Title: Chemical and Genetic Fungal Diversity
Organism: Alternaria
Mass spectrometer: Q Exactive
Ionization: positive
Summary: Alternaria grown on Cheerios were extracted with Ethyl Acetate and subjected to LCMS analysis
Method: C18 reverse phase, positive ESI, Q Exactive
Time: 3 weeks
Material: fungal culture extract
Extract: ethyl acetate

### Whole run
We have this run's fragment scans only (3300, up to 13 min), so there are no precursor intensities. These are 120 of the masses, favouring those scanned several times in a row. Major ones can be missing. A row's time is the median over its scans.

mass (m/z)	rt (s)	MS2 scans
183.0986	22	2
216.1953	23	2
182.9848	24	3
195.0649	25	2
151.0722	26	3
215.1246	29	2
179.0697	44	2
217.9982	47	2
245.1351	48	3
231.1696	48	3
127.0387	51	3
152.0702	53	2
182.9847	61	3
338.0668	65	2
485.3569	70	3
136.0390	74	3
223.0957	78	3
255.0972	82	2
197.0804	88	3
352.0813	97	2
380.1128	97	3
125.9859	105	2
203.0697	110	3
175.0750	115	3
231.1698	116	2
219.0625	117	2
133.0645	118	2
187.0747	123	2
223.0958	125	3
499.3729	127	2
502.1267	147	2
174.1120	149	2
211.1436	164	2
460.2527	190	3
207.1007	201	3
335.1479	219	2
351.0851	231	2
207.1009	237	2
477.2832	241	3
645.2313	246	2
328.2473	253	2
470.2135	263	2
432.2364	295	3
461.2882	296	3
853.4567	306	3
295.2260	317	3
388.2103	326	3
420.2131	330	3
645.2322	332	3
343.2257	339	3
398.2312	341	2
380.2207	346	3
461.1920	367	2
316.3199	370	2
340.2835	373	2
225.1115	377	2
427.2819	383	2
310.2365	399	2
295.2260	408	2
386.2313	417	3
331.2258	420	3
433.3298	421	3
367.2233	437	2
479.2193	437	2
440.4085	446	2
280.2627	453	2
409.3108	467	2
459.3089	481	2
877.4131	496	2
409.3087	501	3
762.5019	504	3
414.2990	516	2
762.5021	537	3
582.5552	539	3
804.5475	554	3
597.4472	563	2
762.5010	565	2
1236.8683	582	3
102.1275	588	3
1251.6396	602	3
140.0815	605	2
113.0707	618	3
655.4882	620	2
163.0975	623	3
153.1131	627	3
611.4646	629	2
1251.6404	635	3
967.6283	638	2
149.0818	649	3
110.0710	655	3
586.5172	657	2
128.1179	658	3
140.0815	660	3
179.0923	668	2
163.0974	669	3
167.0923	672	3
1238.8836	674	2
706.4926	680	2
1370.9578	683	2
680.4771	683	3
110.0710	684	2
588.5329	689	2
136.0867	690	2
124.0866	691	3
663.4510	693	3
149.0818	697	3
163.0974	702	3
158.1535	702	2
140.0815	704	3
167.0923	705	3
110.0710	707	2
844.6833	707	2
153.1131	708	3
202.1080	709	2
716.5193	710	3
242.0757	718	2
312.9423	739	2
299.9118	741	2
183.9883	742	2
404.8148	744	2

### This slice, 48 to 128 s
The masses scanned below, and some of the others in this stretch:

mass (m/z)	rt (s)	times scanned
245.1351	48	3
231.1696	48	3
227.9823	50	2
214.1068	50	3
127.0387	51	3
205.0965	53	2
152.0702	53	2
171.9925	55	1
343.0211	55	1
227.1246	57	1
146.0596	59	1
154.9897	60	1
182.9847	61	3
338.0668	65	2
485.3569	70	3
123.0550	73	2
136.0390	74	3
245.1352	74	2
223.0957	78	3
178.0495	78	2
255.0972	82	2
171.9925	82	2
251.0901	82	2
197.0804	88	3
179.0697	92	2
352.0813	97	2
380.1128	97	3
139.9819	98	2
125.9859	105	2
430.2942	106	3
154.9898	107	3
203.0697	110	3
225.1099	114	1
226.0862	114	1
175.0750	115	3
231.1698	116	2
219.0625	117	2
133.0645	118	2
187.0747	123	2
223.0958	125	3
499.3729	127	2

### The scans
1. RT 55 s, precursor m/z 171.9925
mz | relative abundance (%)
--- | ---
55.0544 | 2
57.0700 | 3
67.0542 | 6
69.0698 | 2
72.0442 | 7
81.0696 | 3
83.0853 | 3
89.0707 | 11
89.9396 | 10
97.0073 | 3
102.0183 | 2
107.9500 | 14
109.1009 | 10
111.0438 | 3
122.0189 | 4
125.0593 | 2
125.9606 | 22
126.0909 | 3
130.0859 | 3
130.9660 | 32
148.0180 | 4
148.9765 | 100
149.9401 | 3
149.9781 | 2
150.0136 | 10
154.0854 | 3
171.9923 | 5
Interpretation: Reads as inorganic or metal-containing ion. (p = 0.80)

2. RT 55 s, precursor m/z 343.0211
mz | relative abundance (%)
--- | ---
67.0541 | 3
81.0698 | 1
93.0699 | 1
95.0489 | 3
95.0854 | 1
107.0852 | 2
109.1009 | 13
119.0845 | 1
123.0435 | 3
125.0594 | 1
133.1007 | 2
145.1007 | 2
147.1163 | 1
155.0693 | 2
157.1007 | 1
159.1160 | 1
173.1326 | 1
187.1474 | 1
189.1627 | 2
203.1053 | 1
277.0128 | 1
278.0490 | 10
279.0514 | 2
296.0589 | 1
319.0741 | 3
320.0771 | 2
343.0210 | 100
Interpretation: Likely formula C12H14Cl2N2O4 ([M+Na]+, ion C12H14Cl2N2NaO4+). (p = 0.79) Likely class: Benzene and substituted derivatives. This ion alone may not settle the call.

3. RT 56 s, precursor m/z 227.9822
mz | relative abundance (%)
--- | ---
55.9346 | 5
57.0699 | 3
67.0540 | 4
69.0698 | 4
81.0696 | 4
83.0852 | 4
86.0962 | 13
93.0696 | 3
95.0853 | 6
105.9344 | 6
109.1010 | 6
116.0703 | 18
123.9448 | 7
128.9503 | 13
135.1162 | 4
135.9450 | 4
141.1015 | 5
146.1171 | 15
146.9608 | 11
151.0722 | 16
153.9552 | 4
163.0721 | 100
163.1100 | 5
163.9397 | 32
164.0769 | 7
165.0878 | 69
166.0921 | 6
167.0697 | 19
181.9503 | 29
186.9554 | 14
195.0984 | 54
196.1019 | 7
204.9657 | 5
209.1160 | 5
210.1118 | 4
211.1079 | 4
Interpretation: Likely iron adduct ion: FeC6H8N2O4+. (p = 0.71)

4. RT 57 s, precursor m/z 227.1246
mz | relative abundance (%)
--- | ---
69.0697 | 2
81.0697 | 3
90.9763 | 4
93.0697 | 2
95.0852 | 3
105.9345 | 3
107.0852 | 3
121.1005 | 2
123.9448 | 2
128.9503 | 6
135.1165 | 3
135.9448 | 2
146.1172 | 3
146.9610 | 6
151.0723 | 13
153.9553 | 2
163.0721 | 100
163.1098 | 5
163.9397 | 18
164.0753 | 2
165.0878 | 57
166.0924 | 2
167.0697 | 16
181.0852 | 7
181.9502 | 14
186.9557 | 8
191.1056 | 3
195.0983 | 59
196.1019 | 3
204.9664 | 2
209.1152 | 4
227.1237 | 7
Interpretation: Losses from the precursor: CH4O to 195.0983. Best ion formula, uncertain: C8H15N6O2+. This ion alone may not settle the call. (p = 0.67)

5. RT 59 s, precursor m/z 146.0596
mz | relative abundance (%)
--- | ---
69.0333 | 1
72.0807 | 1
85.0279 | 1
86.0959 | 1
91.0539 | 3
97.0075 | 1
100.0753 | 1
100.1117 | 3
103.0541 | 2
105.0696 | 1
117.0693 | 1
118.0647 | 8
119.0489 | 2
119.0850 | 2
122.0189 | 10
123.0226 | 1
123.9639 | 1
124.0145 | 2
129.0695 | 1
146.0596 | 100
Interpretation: Losses from the precursor: HCN to 119.0489, CO to 118.0647, HNCO to 103.0541. Assigned product ions: 118.0647 C8H8N+, 91.0539 C7H7+. Best ion formula, uncertain: C9H8NO+. Possibly formed in the source.

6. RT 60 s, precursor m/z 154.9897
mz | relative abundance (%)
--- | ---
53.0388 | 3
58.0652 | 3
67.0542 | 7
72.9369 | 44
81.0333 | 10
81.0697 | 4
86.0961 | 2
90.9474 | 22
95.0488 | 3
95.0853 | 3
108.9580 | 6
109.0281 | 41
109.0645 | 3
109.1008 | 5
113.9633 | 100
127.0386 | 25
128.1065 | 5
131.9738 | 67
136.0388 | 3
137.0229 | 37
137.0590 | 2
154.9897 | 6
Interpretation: Likely iron adduct ion: FeC4H7N2O+. (p = 0.93)

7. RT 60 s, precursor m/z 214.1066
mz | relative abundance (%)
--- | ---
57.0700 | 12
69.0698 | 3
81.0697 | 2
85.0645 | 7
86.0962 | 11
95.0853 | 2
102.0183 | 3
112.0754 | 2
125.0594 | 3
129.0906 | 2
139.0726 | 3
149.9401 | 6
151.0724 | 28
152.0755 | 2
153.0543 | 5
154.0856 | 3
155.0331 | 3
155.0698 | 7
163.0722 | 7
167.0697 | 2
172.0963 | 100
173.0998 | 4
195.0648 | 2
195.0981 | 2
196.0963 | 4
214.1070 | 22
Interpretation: Losses from the precursor: C2H2O to 172.0963. Fragments: 172.0963 C8H14NO3+, 86.0962 C5H12N+, 57.0700 C4H9+. Likely formula C10H15NO4 ([M+H]+, ion C10H16NO4+). (p = 0.76)

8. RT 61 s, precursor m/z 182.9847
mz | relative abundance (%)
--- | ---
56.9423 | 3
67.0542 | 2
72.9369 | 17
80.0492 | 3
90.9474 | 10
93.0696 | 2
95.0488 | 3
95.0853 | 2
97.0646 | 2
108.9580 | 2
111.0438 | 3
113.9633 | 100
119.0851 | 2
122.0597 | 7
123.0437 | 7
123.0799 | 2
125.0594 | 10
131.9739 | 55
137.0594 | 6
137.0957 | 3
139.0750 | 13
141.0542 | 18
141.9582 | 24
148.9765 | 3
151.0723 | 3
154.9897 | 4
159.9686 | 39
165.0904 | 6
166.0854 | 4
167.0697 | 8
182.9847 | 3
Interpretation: Reads as inorganic or metal-containing ion. (p = 0.80)

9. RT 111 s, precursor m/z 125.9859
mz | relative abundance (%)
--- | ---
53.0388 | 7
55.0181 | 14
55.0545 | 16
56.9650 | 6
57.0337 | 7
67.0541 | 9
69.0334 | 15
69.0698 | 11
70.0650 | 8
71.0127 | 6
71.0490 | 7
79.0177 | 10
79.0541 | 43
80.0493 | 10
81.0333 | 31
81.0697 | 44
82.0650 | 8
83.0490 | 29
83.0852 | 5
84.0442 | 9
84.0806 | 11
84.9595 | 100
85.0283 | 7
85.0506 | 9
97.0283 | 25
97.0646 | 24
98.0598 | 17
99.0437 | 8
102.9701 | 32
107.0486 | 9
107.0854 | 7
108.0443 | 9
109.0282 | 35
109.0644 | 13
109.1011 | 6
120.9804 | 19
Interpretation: Low-mass fragments fit 79.0177 C5H3O+.

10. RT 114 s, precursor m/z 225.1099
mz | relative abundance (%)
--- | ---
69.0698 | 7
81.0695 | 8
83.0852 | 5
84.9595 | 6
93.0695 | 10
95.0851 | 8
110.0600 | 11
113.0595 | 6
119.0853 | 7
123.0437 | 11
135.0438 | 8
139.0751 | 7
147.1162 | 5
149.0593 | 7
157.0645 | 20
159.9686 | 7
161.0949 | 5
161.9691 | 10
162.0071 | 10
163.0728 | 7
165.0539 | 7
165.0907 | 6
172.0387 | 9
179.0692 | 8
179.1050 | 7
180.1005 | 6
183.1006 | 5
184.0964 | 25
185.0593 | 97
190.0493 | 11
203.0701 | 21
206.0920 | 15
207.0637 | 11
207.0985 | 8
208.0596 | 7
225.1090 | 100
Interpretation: Best ion formula, uncertain: C10H18NaO4+. A better scan would help confirm this. Some main peaks are unassigned, so the spectrum may be mixed.

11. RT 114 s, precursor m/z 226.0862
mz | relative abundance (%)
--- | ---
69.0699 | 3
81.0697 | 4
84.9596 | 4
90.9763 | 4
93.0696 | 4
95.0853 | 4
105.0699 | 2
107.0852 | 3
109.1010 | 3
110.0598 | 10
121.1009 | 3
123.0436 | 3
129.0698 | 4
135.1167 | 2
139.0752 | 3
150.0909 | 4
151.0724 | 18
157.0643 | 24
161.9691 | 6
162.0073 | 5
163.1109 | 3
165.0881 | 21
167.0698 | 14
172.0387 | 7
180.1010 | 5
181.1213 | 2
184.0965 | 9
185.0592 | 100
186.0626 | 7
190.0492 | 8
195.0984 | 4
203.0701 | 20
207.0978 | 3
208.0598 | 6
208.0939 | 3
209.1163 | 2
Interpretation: Best ion formula, uncertain: C14H12NO2+. A better scan would help confirm this. (p = 0.76)

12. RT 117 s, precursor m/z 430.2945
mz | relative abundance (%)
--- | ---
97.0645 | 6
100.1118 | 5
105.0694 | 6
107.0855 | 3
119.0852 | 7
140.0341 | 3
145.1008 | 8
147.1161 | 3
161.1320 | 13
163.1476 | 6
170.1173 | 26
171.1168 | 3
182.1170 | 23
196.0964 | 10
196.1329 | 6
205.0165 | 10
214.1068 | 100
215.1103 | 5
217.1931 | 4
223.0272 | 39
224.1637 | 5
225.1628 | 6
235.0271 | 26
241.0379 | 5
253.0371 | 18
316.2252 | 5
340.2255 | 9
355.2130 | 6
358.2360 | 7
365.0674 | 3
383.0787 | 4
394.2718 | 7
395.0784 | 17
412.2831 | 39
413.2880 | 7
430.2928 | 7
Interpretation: Losses from the precursor: H2O to 412.2831. Likely CCC(C)c1c(O)c(C(=O)C2C3C(C)CC(C)CC3C=CC2C2(C)OC2C)c(O)n1C (C26H39NO4, [M+H]+). (p = 0.71).
Candidates for C26H39NO4 [M+H]+, with the chance of each:
CCC(C)c1c(O)c(C(=O)C2C3C(C)CC(C)CC3C=CC2C2(C)OC2C)c(O)n1C 0.71
C=C(C(C)O)C1C=CC2CC(C)CC(C)C2C1C(O)=C1C(=O)C(C(C)CC)N(C)C1=O 0.08
CC1=CC2CC(C)CC(C)C2C(C(=O)C2=C(O)C(C(C)C)N(C)C2=O)C1C1(C)OC1C 0.03
something else 0.18

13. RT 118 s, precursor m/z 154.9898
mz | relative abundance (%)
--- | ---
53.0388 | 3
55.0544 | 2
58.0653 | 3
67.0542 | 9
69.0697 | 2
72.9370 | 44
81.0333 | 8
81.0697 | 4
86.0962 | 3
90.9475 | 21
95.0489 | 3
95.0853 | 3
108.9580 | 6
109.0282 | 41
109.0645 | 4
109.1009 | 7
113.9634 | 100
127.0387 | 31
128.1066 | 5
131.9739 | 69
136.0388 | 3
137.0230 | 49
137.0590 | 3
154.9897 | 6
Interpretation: Likely iron adduct ion: FeC4H7N2O+. (p = 0.93)

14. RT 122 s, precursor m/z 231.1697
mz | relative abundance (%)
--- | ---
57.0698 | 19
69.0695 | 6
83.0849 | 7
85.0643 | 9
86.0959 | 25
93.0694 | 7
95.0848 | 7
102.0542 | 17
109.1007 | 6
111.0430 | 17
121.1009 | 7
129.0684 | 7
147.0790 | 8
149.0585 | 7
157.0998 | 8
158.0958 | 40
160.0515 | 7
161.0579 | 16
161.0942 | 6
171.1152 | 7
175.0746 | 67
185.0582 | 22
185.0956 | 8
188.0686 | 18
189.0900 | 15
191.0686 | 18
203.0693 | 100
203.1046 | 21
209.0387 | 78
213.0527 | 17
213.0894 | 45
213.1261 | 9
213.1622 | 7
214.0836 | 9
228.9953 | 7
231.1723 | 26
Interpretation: Best ion formula, uncertain: C11H23N2O3+. A better scan would help confirm this.

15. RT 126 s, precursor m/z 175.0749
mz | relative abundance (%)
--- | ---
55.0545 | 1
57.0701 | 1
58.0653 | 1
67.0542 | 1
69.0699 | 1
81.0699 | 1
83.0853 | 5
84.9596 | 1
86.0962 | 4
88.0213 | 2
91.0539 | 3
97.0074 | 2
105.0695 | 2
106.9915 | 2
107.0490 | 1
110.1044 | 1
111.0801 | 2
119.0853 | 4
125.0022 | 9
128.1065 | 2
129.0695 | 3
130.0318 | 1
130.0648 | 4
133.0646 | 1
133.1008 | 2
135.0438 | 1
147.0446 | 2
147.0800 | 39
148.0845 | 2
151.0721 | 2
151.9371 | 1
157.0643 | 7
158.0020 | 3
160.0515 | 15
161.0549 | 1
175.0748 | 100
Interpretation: Losses from the precursor: H2O to 157.0643, CO to 147.0800. Low-mass fragments fit 130.0648 C9H8N+, 129.0695 C10H9+, 119.0853 C9H11+, 91.0539 C7H7+, 86.0962 C5H12N+.

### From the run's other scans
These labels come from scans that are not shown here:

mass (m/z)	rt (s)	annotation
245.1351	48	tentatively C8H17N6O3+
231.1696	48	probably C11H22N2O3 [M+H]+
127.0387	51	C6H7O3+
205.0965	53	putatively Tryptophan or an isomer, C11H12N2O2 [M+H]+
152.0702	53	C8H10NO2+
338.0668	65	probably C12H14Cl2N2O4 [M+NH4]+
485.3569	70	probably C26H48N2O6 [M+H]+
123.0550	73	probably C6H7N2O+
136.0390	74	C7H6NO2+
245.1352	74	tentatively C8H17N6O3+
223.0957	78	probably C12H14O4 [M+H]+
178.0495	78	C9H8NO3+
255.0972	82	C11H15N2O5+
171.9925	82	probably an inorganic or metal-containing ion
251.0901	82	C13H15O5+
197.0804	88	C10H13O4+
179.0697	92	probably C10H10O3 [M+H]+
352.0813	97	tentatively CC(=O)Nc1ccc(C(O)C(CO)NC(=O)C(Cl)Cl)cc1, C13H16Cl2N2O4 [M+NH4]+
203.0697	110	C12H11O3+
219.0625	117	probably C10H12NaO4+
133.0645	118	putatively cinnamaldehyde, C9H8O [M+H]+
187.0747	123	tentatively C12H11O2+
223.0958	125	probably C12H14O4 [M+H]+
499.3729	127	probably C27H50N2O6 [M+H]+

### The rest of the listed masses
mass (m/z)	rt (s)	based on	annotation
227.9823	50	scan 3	probably an iron adduct ion
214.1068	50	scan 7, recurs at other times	probably C10H15NO4 [M+H]+ (perhaps background, or a peak's tail)
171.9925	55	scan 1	probably an inorganic or metal-containing ion
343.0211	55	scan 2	probably C12H14Cl2N2O4 [M+Na]+
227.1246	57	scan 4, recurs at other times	tentatively C8H15N6O2+ (perhaps background, or a peak's tail)
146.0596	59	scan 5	tentatively C9H8NO+
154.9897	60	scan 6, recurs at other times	probably an iron adduct ion (perhaps background, or a peak's tail)
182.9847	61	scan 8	probably an inorganic or metal-containing ion
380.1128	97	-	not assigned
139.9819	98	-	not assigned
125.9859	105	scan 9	not assigned
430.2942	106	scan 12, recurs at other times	likely CCC(C)c1c(O)c(C(=O)C2C3C(C)CC(C)CC3C=CC2C2(C)OC2C)c(O)n1C, C26H39NO4 [M+H]+ (perhaps background, or a peak's tail)
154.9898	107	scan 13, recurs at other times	probably an iron adduct ion (perhaps background, or a peak's tail)
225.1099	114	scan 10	tentatively C10H18NaO4+ (the spectrum may be mixed)
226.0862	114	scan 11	tentatively C14H12NO2+
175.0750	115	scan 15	not assigned
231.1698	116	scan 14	tentatively C11H23N2O3+